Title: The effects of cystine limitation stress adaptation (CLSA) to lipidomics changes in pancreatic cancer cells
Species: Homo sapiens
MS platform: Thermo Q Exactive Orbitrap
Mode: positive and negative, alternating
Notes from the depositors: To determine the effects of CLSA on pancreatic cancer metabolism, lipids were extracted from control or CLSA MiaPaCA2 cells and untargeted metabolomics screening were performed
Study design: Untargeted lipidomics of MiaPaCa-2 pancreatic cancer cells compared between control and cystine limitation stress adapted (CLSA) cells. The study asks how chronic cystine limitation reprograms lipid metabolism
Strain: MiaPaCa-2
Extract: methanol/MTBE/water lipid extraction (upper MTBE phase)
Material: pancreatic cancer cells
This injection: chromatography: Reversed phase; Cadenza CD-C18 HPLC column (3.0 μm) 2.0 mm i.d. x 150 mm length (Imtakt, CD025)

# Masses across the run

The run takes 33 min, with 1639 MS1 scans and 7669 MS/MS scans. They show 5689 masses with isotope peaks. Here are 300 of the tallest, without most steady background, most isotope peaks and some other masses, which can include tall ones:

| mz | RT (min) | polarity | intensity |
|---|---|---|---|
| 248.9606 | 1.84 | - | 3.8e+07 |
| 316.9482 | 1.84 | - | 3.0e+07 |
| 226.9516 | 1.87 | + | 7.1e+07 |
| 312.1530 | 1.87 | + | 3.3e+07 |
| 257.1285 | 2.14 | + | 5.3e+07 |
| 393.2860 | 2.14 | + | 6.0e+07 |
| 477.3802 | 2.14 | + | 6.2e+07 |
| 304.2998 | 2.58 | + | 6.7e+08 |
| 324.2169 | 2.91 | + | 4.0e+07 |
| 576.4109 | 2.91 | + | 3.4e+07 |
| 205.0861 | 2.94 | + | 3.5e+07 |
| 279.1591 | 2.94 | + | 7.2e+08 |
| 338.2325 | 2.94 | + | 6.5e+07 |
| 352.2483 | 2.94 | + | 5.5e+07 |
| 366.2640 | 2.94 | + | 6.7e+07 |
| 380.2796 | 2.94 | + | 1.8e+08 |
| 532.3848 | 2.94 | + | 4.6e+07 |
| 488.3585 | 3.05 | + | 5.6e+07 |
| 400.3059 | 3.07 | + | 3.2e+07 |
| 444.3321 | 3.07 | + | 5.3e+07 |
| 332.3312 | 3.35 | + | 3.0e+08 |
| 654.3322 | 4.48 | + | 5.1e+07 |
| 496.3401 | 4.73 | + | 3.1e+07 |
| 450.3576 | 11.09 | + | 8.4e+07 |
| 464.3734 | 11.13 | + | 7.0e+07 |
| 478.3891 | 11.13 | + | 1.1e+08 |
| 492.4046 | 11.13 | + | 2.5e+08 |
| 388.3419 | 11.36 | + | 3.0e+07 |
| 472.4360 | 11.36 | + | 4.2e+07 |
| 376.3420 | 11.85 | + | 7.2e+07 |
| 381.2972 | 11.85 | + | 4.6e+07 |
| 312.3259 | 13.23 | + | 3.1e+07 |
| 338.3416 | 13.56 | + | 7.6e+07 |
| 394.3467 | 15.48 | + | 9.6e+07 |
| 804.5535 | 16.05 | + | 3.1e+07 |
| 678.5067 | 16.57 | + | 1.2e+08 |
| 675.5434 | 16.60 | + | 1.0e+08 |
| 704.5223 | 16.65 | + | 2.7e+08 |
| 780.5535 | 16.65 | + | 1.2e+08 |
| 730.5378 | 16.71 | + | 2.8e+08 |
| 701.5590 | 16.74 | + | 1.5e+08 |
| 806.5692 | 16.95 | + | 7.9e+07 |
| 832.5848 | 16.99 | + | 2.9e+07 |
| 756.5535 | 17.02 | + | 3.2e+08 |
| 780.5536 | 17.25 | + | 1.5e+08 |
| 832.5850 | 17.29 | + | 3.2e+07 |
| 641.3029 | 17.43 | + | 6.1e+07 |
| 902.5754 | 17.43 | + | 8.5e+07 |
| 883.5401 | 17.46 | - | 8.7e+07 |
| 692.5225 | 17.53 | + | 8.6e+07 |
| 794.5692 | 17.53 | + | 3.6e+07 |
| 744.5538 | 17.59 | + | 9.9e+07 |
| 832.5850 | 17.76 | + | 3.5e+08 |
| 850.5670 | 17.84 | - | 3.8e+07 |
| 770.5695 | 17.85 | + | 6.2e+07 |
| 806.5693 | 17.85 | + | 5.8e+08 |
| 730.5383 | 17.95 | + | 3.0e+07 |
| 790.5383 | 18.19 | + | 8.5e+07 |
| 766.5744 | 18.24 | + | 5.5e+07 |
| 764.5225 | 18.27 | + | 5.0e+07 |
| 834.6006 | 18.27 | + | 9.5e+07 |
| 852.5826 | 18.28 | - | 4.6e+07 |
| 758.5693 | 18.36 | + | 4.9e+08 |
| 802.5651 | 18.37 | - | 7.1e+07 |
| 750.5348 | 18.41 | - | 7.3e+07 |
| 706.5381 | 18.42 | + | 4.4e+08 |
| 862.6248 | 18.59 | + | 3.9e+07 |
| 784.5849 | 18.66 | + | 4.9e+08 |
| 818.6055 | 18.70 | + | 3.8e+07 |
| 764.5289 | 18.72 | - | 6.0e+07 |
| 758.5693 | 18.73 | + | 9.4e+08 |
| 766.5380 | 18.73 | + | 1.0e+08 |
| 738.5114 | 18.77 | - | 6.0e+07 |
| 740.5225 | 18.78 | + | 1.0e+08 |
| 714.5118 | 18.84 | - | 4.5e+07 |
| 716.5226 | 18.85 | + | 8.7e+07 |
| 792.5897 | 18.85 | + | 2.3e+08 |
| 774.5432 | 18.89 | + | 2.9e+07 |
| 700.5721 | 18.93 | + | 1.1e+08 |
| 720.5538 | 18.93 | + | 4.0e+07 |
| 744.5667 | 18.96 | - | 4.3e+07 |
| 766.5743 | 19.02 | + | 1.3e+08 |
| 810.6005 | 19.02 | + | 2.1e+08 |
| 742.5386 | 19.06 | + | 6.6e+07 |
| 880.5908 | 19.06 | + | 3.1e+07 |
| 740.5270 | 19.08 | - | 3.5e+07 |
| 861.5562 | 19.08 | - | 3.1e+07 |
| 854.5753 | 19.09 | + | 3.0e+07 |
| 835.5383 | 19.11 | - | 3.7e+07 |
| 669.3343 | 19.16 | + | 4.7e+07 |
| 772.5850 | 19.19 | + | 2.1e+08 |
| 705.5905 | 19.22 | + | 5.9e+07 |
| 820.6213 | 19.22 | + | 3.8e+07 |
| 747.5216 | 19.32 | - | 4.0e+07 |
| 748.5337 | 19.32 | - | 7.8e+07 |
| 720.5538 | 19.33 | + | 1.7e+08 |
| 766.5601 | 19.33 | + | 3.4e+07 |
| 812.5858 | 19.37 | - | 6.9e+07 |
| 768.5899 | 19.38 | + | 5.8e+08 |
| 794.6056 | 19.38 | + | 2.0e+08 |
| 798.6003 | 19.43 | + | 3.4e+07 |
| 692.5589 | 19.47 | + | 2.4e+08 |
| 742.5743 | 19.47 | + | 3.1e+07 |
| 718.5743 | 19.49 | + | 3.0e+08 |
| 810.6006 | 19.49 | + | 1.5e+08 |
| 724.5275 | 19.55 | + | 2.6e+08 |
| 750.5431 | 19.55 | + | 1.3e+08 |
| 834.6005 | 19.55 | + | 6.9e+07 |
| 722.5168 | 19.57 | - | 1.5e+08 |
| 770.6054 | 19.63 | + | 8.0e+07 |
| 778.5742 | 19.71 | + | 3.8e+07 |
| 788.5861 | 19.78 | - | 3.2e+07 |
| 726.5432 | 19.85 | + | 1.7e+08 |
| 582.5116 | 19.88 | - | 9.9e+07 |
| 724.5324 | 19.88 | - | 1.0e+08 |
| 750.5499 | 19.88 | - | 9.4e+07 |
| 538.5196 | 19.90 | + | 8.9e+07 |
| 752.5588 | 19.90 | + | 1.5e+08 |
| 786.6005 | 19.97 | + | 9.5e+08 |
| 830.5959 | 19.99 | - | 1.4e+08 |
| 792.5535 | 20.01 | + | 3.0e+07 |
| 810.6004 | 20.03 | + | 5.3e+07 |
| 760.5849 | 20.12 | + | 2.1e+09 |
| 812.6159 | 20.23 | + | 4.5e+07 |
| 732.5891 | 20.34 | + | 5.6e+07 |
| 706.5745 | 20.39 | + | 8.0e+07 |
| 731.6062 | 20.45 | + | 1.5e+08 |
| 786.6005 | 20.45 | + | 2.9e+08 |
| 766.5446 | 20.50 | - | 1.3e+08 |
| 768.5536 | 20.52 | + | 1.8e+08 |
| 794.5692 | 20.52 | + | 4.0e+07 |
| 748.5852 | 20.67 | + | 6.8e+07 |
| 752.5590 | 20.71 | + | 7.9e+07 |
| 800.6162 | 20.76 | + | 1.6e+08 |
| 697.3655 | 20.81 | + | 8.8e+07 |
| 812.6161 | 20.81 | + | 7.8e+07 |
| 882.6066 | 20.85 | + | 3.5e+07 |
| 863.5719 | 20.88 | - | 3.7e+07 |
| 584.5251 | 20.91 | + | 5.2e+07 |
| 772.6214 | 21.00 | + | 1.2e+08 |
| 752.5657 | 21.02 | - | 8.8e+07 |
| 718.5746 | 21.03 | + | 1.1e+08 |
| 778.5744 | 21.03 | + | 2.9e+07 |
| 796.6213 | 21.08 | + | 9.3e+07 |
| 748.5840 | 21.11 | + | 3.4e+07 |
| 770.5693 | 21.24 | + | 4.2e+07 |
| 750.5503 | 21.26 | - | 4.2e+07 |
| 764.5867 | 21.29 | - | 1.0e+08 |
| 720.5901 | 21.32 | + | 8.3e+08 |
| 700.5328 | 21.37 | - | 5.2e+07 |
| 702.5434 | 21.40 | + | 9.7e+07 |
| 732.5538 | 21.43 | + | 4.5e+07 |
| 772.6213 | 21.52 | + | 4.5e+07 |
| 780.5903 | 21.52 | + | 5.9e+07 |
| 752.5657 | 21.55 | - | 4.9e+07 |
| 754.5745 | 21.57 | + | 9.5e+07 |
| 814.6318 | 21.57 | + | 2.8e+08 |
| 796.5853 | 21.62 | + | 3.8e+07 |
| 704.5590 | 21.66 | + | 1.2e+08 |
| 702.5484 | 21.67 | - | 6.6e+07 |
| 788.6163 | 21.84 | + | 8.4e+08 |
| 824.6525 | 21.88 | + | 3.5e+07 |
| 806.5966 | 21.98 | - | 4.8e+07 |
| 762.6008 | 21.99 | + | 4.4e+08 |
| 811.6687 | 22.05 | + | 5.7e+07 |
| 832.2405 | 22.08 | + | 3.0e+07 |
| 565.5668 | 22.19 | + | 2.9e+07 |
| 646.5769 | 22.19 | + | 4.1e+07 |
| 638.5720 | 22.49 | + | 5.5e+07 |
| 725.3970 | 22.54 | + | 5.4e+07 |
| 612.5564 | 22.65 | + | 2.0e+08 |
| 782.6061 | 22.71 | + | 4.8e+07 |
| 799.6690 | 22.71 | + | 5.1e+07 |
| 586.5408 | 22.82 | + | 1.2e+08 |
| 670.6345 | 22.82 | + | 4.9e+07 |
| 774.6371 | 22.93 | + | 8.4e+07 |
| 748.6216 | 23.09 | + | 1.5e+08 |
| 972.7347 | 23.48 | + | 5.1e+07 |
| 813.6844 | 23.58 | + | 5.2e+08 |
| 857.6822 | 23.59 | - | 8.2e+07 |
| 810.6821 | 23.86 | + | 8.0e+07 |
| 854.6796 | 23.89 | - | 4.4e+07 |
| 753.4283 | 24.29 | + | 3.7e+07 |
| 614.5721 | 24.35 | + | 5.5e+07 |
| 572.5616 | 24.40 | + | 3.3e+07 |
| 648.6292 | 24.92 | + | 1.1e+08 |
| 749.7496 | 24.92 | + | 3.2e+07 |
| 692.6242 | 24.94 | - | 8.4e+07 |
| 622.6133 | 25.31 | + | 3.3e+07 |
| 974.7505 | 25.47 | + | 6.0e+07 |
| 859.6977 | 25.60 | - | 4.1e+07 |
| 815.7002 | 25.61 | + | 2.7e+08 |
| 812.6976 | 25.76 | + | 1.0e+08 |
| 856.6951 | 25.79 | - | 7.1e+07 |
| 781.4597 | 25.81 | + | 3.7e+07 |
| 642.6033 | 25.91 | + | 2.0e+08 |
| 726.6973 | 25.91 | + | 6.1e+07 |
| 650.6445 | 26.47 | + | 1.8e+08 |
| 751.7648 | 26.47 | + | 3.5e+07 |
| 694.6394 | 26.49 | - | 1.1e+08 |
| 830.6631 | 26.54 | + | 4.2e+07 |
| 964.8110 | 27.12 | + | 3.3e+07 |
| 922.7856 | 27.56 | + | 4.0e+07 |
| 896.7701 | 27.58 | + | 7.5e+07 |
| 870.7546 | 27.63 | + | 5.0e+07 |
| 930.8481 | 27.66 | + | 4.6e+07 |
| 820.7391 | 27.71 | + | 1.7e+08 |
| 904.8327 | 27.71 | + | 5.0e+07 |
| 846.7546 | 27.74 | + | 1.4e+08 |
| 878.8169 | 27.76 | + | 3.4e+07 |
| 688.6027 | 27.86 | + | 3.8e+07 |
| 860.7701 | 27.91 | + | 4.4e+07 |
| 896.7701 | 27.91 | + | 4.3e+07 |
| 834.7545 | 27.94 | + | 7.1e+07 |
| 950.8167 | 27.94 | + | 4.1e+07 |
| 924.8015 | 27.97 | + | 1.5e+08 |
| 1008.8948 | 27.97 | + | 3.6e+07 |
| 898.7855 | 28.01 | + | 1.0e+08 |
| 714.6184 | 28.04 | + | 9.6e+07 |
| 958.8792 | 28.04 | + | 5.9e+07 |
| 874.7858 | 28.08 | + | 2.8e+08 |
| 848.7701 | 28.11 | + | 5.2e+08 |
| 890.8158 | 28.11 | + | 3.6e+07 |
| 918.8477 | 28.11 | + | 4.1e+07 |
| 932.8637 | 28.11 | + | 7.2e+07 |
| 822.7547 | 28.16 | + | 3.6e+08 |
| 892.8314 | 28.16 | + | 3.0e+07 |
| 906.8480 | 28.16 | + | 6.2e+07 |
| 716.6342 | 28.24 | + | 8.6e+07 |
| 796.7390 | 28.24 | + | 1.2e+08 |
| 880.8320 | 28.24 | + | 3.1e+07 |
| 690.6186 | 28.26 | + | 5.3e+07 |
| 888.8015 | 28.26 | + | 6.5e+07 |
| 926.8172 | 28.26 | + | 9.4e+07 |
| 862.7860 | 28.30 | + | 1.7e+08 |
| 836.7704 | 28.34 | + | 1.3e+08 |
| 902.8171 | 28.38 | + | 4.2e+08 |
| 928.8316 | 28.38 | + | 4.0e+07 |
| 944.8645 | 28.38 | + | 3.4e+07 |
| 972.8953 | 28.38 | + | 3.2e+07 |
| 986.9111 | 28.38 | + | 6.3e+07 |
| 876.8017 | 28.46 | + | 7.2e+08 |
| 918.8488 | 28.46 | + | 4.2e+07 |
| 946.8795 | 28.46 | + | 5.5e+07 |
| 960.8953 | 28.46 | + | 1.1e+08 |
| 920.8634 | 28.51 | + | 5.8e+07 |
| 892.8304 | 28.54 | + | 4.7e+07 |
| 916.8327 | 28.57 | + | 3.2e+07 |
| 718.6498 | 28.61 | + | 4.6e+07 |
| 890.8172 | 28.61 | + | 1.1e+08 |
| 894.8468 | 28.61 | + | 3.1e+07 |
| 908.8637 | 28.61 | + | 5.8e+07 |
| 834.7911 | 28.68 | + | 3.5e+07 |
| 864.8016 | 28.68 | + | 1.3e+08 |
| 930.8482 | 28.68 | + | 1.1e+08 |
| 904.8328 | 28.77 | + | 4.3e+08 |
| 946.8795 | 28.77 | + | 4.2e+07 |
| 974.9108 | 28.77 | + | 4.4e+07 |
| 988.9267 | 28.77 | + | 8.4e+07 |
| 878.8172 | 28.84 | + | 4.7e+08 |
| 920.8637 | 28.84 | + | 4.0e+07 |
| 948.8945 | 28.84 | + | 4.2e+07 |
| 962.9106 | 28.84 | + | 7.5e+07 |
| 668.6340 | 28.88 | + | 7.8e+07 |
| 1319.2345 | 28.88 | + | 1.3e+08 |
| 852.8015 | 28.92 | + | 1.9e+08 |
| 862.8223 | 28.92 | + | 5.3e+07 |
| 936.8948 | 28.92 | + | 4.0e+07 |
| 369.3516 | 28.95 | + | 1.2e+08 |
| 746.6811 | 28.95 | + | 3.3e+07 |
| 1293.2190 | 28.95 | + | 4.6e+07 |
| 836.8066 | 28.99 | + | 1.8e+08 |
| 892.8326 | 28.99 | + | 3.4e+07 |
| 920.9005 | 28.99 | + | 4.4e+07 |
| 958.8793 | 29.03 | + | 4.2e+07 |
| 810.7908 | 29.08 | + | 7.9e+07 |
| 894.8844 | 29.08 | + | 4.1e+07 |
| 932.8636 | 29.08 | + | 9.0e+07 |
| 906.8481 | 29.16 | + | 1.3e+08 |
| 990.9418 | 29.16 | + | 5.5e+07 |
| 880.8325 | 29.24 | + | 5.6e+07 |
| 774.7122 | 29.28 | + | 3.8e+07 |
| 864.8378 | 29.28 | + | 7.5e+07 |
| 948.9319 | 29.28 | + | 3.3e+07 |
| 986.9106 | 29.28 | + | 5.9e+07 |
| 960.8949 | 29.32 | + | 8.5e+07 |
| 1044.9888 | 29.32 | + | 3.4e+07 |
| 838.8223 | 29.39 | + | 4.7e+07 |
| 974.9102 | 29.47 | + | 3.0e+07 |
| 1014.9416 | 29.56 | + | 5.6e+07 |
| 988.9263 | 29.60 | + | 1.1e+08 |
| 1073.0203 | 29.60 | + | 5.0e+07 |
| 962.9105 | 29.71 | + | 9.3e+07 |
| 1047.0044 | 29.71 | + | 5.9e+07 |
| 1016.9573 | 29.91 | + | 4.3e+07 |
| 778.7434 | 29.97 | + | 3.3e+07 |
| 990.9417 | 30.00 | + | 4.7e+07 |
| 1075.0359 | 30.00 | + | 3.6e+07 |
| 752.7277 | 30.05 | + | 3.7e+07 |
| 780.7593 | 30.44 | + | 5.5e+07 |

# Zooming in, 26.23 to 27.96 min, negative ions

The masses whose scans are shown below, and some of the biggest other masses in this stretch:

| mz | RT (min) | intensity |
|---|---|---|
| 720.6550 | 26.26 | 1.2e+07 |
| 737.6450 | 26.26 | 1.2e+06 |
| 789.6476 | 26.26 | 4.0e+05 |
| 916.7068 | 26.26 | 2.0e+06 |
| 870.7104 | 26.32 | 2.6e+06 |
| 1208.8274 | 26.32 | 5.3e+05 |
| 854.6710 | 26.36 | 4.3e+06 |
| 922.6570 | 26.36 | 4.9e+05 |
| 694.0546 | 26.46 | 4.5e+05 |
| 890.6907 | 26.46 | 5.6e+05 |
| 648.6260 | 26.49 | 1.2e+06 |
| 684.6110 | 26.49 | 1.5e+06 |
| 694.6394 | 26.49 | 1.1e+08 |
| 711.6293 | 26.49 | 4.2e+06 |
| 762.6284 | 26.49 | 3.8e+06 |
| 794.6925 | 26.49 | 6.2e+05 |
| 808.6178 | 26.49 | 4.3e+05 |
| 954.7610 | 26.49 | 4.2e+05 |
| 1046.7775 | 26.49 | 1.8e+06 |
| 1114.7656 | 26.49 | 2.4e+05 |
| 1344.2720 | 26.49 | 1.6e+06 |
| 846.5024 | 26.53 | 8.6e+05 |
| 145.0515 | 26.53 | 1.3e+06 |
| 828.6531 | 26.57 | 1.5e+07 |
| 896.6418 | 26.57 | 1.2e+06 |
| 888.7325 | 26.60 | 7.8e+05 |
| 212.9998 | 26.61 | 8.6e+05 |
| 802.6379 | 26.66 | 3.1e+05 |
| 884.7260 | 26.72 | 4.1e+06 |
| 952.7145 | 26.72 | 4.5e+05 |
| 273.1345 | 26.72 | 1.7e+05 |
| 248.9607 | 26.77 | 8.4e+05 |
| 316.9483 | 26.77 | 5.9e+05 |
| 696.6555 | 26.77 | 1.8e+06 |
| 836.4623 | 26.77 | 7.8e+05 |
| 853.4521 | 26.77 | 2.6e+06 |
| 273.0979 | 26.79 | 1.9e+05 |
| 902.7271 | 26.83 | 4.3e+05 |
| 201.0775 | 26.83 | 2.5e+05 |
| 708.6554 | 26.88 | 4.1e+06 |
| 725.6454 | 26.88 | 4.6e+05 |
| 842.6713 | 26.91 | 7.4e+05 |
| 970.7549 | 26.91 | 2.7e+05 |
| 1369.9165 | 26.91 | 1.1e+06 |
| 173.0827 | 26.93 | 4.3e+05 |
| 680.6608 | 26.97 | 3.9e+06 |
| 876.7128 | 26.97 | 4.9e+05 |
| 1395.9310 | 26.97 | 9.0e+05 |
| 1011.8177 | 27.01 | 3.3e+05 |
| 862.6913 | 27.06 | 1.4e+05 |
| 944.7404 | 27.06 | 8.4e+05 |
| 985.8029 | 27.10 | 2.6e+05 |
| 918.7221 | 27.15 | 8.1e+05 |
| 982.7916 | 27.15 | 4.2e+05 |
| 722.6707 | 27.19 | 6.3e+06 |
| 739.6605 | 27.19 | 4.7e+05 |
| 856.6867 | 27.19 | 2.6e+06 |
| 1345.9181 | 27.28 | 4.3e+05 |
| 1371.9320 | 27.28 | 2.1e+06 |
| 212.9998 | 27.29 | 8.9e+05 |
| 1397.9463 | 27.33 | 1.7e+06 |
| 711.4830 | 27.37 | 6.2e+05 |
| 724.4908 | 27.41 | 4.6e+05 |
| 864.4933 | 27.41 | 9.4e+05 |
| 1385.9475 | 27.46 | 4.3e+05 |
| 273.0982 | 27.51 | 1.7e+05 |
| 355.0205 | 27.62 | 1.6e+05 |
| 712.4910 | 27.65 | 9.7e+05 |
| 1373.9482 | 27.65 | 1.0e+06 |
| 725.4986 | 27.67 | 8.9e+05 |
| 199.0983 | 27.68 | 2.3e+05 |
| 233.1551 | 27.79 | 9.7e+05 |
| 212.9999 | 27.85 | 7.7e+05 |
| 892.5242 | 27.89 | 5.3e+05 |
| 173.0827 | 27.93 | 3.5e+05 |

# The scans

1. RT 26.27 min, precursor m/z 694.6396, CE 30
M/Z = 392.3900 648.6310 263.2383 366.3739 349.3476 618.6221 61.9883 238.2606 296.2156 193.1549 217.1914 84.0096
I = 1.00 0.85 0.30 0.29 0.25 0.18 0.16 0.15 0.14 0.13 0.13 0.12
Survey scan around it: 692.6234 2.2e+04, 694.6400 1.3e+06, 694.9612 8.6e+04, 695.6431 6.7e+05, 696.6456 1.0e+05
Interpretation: Ion formula C43H84NO5-; adduct and structure open. Confidence 1.00.
Peak formulas, by exact mass:
84.0096 = C3H2NO2-
263.2383 = C18H31O-
296.2156 = C21H28O-•
349.3476 = C24H45O-
366.3739 = C24H48NO-
392.3900 = C26H50NO-
618.6221 = C41H80NO2- loss of C2H4O3
648.6310 = C42H82NO3- loss of CH2O2

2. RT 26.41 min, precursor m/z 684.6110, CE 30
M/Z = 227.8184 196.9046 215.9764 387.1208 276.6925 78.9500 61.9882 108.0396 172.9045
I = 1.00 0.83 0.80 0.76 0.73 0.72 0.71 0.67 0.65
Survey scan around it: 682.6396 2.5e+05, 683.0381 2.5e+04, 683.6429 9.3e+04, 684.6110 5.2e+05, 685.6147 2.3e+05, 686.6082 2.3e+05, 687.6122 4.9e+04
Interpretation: Appears at about the same time as scan 1, and the two masses fit one molecule, C42H83NO3, as [M+HCOO]- there and [M+Cl]- here. Going by this scan only: Likely inorganic or metal-containing ion. Confidence 0.65.

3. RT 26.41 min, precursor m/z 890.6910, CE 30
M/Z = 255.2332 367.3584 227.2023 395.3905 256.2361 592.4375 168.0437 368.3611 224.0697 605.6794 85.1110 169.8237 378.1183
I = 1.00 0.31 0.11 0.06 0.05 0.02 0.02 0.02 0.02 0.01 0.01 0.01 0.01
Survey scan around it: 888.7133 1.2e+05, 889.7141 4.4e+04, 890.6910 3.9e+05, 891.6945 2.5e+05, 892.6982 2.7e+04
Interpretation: Ion C49H97NO10P-, likely [M+HCOO]- of C48H96NO8P; structure open. Confidence 0.92.
Peak formulas, by exact mass:
227.2023 = C14H27O2-
255.2332 = C16H31O2-
367.3584 = C24H47O2-
395.3905 = C26H51O2-

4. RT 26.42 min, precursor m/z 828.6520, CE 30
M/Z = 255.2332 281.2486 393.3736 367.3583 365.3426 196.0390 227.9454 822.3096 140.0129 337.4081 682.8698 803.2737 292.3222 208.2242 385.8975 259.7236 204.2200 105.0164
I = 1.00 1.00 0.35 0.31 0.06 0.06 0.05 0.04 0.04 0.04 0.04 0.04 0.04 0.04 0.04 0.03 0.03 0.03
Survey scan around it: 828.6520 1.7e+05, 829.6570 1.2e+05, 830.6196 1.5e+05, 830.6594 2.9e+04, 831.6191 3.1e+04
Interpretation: Fragments are those of a phosphatidylethanolamine. Mass fits PE 42:1, C47H92NO8P, as [M-H]-.
Peak formulas, by exact mass:
140.0129 = C2H7NO4P-
196.0390 = C5H11NO5P-
255.2332 = C16H31O2-
281.2486 = C18H33O2-
365.3426 = C24H45O2-
367.3583 = C24H47O2-
393.3736 = C26H49O2-

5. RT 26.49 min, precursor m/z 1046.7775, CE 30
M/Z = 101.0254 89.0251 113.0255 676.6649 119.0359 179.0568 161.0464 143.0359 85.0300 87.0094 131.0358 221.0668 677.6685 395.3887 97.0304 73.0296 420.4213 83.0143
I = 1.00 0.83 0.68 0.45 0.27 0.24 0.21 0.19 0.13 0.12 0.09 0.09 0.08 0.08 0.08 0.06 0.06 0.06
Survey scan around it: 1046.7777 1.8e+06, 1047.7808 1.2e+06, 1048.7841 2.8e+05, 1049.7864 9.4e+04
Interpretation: Ion C57H108NO15-, likely [M+HCOO]- of C56H107NO13; structure open. Confidence 0.92.
Peak formulas, by exact mass:
73.0296 = C3H5O2-
83.0143 = C4H3O2-
85.0300 = C4H5O2-
87.0094 = C3H3O3-
89.0251 = C3H5O3-
97.0304 = C5H5O2-
101.0254 = C4H5O3-
113.0255 = C5H5O3-
119.0359 = C4H7O4-
131.0358 = C5H7O4-
143.0359 = C6H7O4-
161.0464 = C6H9O5-
179.0568 = C6H11O6-
221.0668 = C8H13O7-
395.3887 = C26H51O2-
420.4213 = C28H54NO-
676.6649 = C44H86NO3-

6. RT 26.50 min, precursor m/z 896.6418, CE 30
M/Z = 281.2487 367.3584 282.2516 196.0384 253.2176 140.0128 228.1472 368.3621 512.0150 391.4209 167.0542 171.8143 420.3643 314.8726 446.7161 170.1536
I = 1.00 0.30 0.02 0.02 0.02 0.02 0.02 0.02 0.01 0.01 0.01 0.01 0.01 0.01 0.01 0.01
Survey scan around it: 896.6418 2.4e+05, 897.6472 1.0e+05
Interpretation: Elutes with scan 4, and the two masses fit one molecule, C47H92NO8P, as [M-H]- there and [M-H+HCOONa]- here. Likely the lipid PE 42:1 (C47H92NO8P, [M-H+HCOONa]-). Another ion of the same compound would help confirm this. Confidence 0.86.
Peak formulas, by exact mass:
281.2487 = C18H33O2-
367.3584 = C24H47O2-

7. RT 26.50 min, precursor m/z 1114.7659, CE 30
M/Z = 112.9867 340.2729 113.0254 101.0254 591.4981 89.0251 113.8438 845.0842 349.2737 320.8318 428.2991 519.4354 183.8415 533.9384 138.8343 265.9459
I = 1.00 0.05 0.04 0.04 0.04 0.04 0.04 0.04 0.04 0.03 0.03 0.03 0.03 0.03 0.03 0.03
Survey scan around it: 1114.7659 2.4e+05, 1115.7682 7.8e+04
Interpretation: Elutes with scan 5, and together they fit one molecule, C56H107NO13, as [M+HCOO]- there and [M+HCOO+HCOONa]- here. The ion is then C58H109NNaO17-.
Peak formulas, by exact mass:
101.0254 = C4H5O3-
112.9867 = C2H2NaO4-
113.0254 = C5H5O3-

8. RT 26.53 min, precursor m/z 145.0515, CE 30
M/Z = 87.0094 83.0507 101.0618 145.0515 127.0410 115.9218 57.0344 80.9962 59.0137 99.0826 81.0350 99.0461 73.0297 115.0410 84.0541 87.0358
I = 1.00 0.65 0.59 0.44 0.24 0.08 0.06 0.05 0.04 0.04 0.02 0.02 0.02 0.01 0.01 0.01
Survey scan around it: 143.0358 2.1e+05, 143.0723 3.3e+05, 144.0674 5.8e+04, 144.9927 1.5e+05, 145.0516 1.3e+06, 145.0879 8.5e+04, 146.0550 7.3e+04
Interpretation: Ion formula probably C6H9O4-. Confidence 0.90.
Peak formulas, by exact mass:
57.0344 = C3H5O- loss of C3H4O3
83.0507 = C5H7O- loss of CH2O3
87.0094 = C3H3O3- loss of C3H6O
101.0618 = C5H9O2- loss of CO2
127.0410 = C6H7O3- loss of H2O
145.0515 = precursor

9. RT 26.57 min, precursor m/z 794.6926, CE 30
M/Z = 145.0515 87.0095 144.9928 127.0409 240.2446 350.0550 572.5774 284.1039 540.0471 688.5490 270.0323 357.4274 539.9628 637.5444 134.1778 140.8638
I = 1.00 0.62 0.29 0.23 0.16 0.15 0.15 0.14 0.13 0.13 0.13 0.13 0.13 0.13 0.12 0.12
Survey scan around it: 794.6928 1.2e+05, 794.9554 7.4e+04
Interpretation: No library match. Formula: undetermined. Low-mass fragments fit 127.0409 C6H7O3-, 87.0095 C3H3O3-.

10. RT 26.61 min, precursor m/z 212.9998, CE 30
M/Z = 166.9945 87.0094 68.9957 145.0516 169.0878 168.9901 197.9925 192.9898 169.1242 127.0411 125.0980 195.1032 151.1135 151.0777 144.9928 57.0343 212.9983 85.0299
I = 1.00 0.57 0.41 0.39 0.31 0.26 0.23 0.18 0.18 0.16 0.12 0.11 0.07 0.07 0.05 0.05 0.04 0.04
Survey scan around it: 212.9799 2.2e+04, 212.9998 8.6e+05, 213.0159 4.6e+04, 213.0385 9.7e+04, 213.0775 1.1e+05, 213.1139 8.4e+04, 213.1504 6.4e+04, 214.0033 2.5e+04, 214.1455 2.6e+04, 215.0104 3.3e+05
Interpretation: Ion formula probably C4H3F6O3-.

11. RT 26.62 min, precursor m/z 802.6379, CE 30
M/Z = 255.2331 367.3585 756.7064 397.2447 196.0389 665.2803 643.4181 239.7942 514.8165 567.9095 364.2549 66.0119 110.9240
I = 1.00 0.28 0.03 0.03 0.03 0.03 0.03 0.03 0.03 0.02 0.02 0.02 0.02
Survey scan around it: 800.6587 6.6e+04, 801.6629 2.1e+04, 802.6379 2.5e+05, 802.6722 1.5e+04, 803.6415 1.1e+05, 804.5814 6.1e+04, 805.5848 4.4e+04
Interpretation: Fragments are those of a phosphatidylethanolamine. Mass fits PE 16:0_24:0, C45H90NO8P, as [M-H]-. The spectrum gives chain length, not branching or attachment site.
Peak formulas, by exact mass:
255.2331 = C16H31O2-
367.3585 = C24H47O2-

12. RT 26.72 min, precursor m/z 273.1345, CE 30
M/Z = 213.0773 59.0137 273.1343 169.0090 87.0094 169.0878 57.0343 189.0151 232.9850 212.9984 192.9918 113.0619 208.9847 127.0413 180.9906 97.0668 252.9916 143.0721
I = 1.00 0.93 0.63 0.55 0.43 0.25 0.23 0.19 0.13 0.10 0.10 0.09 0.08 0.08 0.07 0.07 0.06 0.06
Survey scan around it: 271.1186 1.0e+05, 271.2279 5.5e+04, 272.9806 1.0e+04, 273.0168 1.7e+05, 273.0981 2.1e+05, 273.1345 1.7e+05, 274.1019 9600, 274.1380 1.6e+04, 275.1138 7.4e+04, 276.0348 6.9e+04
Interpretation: Ion formula C13H21O6-; adduct and structure open. Confidence 1.00.
Peak formulas, by exact mass:
57.0343 = C3H5O-
59.0137 = C2H3O2-
87.0094 = C3H3O3-
97.0668 = C6H9O-
143.0721 = C7H11O3-
169.0878 = C9H13O3-
213.0773 = C10H13O5- loss of C3H8O
273.1343 = precursor

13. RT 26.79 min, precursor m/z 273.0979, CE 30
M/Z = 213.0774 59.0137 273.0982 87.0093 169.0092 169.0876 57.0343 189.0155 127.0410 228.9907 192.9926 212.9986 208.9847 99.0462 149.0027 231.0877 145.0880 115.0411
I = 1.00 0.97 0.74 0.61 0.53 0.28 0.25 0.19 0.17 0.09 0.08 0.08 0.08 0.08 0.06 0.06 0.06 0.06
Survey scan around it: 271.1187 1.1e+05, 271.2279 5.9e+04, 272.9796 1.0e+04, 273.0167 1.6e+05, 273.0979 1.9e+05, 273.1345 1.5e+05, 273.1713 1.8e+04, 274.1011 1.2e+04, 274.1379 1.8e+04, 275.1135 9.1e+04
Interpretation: Ion formula C12H17O7-; adduct and structure open. Confidence 0.99.
Peak formulas, by exact mass:
57.0343 = C3H5O-
59.0137 = C2H3O2-
87.0093 = C3H3O3-
99.0462 = C5H7O2-
115.0411 = C5H7O3-
127.0410 = C6H7O3-
145.0880 = C7H13O3-
169.0876 = C9H13O3-
213.0774 = C10H13O5- loss of C2H4O2
231.0877 = C10H15O6- loss of C2H2O
273.0982 = precursor

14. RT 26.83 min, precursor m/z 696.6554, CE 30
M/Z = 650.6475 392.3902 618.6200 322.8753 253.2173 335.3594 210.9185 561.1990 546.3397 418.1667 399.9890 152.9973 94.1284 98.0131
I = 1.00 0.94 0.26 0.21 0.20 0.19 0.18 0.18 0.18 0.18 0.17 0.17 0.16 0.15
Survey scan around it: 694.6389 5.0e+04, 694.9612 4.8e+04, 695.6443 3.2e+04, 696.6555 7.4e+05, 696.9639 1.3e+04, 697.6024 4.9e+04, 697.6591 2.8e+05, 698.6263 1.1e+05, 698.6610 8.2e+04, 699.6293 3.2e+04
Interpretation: Ion formula C43H86NO5-; adduct and structure open. This scan alone may not settle the call. Confidence 0.97.
Peak formulas, by exact mass:
253.2173 = C16H29O2-
392.3902 = C26H50NO-
618.6200 = C41H80NO2- loss of C2H6O3
650.6475 = C42H84NO3- loss of CH2O2

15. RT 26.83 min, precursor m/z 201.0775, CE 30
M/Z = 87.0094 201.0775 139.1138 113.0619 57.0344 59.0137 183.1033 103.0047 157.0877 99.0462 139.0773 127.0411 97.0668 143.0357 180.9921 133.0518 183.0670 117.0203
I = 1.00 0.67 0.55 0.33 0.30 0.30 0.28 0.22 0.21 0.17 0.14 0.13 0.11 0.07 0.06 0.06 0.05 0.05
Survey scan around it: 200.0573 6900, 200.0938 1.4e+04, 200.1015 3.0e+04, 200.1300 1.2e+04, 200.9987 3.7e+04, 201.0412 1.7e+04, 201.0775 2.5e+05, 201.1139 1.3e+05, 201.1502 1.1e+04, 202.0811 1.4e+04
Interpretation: Ion formula probably C9H13O5-. Confidence 0.85.
Peak formulas, by exact mass:
57.0344 = C3H5O-
59.0137 = C2H3O2-
87.0094 = C3H3O3-
97.0668 = C6H9O-
99.0462 = C5H7O2-
103.0047 = C3H3O4- loss of C6H10O
113.0619 = C6H9O2- loss of C3H4O3
117.0203 = C4H5O4- loss of C5H8O
127.0411 = C6H7O3- loss of C3H6O2
139.0773 = C8H11O2- loss of CH2O3
143.0357 = C6H7O4- loss of C3H6O
157.0877 = C8H13O3- loss of CO2
183.0670 = C9H11O4- loss of H2O
201.0775 = precursor

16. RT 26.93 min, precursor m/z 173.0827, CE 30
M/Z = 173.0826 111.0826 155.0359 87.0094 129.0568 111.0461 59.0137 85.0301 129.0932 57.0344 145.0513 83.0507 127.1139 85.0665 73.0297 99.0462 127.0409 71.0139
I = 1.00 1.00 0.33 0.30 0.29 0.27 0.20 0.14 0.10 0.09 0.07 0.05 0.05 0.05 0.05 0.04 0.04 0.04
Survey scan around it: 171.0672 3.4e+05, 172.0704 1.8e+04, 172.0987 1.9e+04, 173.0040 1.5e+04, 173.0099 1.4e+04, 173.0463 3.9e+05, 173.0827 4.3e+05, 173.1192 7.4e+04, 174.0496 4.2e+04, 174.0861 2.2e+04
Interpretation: Ion C8H13O4-, likely [M-H]- of C8H14O4; structure open. Confidence 0.90.
Peak formulas, by exact mass:
57.0344 = C3H5O-
59.0137 = C2H3O2-
71.0139 = C3H3O2-
73.0297 = C3H5O2-
83.0507 = C5H7O- loss of C3H6O3
85.0301 = C4H5O2- loss of C4H8O2
85.0665 = C5H9O- loss of C3H4O3
87.0094 = C3H3O3- loss of C5H10O
99.0462 = C5H7O2- loss of C3H6O2
111.0461 = C6H7O2- loss of C2H6O2
111.0826 = C7H11O- loss of CH2O3
127.0409 = C6H7O3- loss of C2H6O
129.0568 = C6H9O3- loss of C2H4O
145.0513 = C6H9O4- loss of C2H4
173.0826 = precursor

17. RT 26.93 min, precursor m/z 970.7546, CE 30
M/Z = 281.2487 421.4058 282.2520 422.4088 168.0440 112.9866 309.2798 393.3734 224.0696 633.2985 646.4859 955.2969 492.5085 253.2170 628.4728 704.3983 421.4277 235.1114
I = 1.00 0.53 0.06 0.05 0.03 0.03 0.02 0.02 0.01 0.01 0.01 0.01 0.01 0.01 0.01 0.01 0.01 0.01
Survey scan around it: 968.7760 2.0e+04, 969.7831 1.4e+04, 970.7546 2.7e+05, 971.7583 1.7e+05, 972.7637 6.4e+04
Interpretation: A weak lead: PC 46:2, C54H104NO8P, [M+HCOO]-. Confidence 0.51.
Peak formulas, by exact mass:
281.2487 = C18H33O2-
421.4058 = C28H53O2-

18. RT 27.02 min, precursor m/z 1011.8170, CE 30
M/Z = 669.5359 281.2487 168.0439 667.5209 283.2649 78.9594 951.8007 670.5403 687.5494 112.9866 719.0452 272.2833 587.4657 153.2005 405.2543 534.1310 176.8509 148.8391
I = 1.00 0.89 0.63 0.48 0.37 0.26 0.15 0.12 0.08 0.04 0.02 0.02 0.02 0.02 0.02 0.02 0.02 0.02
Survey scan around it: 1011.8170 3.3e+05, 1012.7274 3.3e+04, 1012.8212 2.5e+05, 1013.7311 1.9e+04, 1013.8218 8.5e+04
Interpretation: Ion formula probably C58H112N2O9P-. Confidence 0.66.
Peak formulas, by exact mass:
78.9594 = O3P-
168.0439 = C4H11NO4P-
281.2487 = C18H33O2-
283.2649 = C18H35O2-
667.5209 = C38H72N2O5P-
669.5359 = C38H74N2O5P-
Structure candidates for C57H111N2O7P [M+HCOO]-, most likely first:
CCCCCCC=CCCCCCCCCCC(=O)OC(C=CCCCCCCCCCCCCC)C(COP(=O)([O-])OCC[N+](C)(C)C)NC(=O)CCCCCCCCCCCCCCC, p=16%
CCCCCCC=CCCCCCCCCCC(=O)OC(C=CCCCCCCCCCCC)C(COP(=O)([O-])OCC[N+](C)(C)C)NC(=O)CCCCCCCCCCCCCCCCC, p=8%
something else, p=76%

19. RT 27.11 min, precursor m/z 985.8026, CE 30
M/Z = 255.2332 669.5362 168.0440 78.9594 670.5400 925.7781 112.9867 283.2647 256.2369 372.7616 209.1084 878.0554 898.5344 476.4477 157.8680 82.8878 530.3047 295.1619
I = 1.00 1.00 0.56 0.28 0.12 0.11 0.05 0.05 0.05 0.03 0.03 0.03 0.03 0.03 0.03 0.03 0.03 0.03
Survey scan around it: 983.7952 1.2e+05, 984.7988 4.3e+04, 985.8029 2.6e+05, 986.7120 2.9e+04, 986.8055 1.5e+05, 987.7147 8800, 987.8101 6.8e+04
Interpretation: Ion C56H110N2O9P-, likely [M+HCOO]- of C55H109N2O7P; structure open. Confidence 0.94.
Peak formulas, by exact mass:
78.9594 = O3P-
168.0440 = C4H11NO4P-
255.2332 = C16H31O2-
283.2647 = C18H35O2-
669.5362 = C38H74N2O5P-
925.7781 = C54H106N2O7P- loss of C2H4O2
Structure candidates for C55H109N2O7P [M+HCOO]-, most likely first:
CCCCCCCCCCCC=CC(OC(=O)CCCCCCCCCCCCCCC)C(COP(=O)([O-])OCC[N+](C)(C)C)NC(=O)CCCCCCCCCCCCCCCCC, p=9%
CCCCCCCCCCCCCC=CC(OC(=O)CCCCCCCCCCCCCCC)C(COP(=O)([O-])OCC[N+](C)(C)C)NC(=O)CCCCCCCCCCCCCCC, p=9%
something else, p=82%

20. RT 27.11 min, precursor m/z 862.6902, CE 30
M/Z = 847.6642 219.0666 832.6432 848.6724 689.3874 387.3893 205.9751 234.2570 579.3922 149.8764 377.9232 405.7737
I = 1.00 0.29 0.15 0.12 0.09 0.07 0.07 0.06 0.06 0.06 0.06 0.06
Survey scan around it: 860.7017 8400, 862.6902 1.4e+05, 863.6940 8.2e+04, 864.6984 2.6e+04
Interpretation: Likely the lipid PC O-38:0 (C46H94NO7P, [M+CH3COO]-). Confidence 0.71.
Peak formulas, by exact mass:
219.0666 = C12H11O4-
832.6432 = C46H91NO9P- loss of C2H6
848.6724 = C47H95NO9P- loss of CH2

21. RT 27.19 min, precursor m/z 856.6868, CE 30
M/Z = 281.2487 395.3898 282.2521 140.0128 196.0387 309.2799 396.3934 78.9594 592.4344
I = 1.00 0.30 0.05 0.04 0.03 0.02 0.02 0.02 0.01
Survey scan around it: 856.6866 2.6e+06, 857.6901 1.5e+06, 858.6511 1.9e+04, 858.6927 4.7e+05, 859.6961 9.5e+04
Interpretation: Lipid PE 44:1 (C49H96NO8P, [M-H]-); chains and positions are not fixed. Confidence 0.98.
Peak formulas, by exact mass:
140.0128 = C2H7NO4P-
281.2487 = C18H33O2-
395.3898 = C26H51O2-

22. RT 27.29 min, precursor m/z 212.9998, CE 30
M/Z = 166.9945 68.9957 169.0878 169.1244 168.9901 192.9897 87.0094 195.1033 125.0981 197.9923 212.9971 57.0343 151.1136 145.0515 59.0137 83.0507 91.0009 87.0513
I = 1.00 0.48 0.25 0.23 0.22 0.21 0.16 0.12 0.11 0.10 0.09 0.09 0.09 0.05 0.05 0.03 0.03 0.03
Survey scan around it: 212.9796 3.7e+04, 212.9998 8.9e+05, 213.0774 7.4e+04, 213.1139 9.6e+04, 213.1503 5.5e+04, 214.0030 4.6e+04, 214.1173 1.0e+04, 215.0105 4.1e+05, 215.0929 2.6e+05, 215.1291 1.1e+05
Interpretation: Ion formula probably C4H3F6O3-. Confidence 0.72.
Peak formulas, by exact mass:
59.0137 = C2H3O2-
68.9957 = CF3-
166.9945 = C3HF6O- loss of CH2O2
212.9971 = precursor

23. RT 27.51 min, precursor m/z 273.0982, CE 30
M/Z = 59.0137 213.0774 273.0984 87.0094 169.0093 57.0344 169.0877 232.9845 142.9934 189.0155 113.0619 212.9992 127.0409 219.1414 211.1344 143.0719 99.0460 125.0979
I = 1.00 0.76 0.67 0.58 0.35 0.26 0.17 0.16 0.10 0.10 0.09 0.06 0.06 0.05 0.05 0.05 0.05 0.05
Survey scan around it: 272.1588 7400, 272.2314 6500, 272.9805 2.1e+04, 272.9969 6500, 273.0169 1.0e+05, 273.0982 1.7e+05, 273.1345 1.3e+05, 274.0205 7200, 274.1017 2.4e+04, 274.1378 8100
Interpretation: Ion formula C12H17O7-; adduct and structure open. Confidence 0.99.
Peak formulas, by exact mass:
57.0344 = C3H5O-
59.0137 = C2H3O2-
87.0094 = C3H3O3-
99.0460 = C5H7O2-
113.0619 = C6H9O2-
125.0979 = C8H13O-
127.0409 = C6H7O3-
143.0719 = C7H11O3-
169.0877 = C9H13O3-
213.0774 = C10H13O5- loss of C2H4O2
273.0984 = precursor

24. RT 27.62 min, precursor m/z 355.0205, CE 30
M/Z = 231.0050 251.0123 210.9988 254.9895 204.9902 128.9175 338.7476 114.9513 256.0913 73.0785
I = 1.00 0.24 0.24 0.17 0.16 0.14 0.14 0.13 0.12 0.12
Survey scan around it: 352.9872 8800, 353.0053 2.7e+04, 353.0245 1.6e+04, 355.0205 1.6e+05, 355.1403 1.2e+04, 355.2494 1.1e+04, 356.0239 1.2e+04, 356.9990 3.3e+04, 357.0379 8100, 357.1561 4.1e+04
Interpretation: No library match. Candidate ion formulas, none certain: C8H13N4O8P2- 0.11.

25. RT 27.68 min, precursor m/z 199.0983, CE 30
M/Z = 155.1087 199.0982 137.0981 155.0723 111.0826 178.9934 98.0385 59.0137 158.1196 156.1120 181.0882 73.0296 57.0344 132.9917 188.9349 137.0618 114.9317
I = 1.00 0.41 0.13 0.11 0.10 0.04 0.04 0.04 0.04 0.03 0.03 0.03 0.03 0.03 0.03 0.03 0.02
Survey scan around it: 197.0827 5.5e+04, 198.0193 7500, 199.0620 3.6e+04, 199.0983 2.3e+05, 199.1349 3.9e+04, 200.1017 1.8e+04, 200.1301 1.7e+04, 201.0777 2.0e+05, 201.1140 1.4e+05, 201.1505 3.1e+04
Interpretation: Ion formula probably C10H15O4-. This spectrum alone may not be enough to confirm it. Confidence 0.78.
Peak formulas, by exact mass:
111.0826 = C7H11O- loss of C3H4O3
137.0981 = C9H13O- loss of CH2O3
155.0723 = C8H11O3- loss of C2H4O
155.1087 = C9H15O2- loss of CO2
199.0982 = precursor

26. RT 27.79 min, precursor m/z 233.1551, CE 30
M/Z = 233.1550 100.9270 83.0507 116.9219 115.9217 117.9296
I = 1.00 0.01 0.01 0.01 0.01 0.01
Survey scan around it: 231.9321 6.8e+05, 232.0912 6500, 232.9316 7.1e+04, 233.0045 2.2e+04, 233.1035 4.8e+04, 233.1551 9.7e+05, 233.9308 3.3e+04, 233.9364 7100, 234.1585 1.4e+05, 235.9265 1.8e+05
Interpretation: Ion formula probably C15H21O2-.

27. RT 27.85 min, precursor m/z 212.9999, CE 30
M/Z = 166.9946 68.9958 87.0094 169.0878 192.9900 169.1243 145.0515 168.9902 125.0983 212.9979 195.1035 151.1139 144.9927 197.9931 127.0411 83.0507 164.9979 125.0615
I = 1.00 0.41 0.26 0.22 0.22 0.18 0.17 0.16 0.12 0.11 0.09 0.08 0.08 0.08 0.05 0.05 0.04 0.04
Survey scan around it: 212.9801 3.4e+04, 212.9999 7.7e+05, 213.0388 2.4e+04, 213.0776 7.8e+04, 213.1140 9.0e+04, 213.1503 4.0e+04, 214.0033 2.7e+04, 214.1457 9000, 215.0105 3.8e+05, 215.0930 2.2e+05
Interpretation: Ion formula probably C4H3F6O3-. Confidence 0.72.
Peak formulas, by exact mass:
68.9958 = CF3-
144.9927 = C3HF4O2- loss of CH2F2O
164.9979 = C3H2F5O2- loss of CHFO
166.9946 = C3HF6O- loss of CH2O2
212.9979 = precursor

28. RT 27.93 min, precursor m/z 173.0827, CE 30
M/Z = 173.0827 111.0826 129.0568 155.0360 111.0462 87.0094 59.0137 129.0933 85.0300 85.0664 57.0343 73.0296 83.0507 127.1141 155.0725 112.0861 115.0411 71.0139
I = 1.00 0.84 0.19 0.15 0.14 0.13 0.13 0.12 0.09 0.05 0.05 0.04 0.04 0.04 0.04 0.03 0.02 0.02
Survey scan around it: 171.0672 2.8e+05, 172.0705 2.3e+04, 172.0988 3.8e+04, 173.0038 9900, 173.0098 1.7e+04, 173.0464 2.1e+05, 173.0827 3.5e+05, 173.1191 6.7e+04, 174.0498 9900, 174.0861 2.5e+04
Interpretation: Ion C8H13O4-, likely [M-H]- of C8H14O4; structure open. Confidence 0.90.
Peak formulas, by exact mass:
57.0343 = C3H5O-
59.0137 = C2H3O2-
73.0296 = C3H5O2-
83.0507 = C5H7O- loss of C3H6O3
85.0300 = C4H5O2- loss of C4H8O2
85.0664 = C5H9O- loss of C3H4O3
87.0094 = C3H3O3- loss of C5H10O
111.0462 = C6H7O2- loss of C2H6O2
111.0826 = C7H11O- loss of CH2O3
155.0725 = C8H11O3- loss of H2O
173.0827 = precursor

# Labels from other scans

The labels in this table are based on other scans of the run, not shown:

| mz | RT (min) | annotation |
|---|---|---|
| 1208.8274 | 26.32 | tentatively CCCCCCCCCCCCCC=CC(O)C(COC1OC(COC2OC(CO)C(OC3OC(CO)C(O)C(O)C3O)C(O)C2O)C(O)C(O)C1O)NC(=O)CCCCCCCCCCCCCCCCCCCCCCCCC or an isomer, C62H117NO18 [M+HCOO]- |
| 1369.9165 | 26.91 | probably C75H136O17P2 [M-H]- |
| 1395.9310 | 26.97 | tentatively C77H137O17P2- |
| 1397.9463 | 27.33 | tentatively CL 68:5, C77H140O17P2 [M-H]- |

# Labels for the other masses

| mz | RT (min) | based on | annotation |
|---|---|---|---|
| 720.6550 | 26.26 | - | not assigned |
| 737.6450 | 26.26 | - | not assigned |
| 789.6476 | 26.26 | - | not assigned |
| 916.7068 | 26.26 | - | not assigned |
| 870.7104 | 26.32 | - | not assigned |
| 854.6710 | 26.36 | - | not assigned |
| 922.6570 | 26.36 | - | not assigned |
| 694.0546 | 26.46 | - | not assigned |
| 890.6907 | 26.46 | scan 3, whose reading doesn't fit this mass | not assigned |
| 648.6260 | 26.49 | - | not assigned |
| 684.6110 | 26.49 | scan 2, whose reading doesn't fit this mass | not assigned |
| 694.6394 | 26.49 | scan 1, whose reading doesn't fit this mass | not assigned |
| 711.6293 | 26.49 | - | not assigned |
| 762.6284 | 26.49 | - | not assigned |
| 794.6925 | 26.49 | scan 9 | not assigned |
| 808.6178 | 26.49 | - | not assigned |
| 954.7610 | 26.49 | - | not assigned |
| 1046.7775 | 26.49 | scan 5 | probably C56H107NO13 [M+HCOO]- |
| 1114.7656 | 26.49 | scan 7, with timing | probably [M+HCOO+HCOONa]- of the molecule that gives 1046.7775 (C56H107NO13) |
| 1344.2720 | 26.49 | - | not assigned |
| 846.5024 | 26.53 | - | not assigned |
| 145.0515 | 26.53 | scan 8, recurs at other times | tentatively C6H9O4- (perhaps background, or a peak's tail) |
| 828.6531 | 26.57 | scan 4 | PE 42:1, C47H92NO8P [M-H]- |
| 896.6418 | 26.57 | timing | probably [M-H+HCOONa]- of the molecule that gives 828.6531 (PE 42:1) |
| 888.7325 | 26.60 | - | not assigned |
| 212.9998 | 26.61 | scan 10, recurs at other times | tentatively C4H3F6O3- (perhaps background, or a peak's tail) |
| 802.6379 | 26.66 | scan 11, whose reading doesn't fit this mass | not assigned |
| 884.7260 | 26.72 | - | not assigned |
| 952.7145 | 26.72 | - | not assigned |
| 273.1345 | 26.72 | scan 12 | C13H21O6- |
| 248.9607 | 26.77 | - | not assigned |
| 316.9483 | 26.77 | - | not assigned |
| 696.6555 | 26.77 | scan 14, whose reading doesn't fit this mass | not assigned |
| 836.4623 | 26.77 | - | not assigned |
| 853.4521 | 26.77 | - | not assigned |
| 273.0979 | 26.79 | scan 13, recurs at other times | C12H17O7- (perhaps background, or a peak's tail) |
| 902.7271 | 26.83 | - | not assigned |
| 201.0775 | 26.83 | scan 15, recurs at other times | tentatively C9H13O5- (perhaps background, or a peak's tail) |
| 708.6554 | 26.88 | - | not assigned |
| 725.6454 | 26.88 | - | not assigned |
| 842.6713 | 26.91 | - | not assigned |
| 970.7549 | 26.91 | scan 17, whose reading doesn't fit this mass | not assigned |
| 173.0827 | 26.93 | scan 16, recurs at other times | probably C8H14O4 [M-H]- (perhaps background, or a peak's tail) |
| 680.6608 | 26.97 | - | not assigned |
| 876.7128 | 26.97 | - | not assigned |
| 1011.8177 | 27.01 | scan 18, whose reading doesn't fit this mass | not assigned |
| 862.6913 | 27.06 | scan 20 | likely PC O-38:0, C46H94NO7P [M+CH3COO]- |
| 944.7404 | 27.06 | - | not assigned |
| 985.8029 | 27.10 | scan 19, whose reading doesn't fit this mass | not assigned |
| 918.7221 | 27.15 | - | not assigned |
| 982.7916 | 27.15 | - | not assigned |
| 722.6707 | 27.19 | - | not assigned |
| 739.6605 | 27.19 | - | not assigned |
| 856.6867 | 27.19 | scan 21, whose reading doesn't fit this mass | not assigned |
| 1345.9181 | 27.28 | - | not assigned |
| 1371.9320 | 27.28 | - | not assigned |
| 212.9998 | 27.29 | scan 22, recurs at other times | tentatively C4H3F6O3- (perhaps background, or a peak's tail) |
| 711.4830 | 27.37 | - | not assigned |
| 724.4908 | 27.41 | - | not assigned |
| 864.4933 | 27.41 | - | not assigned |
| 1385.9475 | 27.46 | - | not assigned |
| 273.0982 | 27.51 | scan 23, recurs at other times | C12H17O7- (perhaps background, or a peak's tail) |
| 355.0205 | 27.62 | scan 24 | not assigned |
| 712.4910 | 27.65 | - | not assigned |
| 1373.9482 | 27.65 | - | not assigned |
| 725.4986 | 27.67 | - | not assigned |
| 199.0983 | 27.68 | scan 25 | tentatively C10H15O4- |
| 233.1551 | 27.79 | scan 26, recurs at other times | tentatively C15H21O2- (perhaps background, or a peak's tail) |
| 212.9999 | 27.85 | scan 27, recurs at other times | tentatively C4H3F6O3- (perhaps background, or a peak's tail) |
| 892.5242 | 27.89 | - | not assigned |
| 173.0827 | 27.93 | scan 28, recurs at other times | probably C8H14O4 [M-H]- (perhaps background, or a peak's tail) |

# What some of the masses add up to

- At 26.49 min, 2 masses probably come from one molecule, C56H107NO13: 1046.7775 [M+HCOO]- and 1114.7656 [M+HCOO+HCOONa]-.
- At 26.57 min, 2 masses probably come from one molecule, PE 42:1 (C47H92NO8P): 828.6531 [M-H]- and 896.6418 [M-H+HCOONa]-.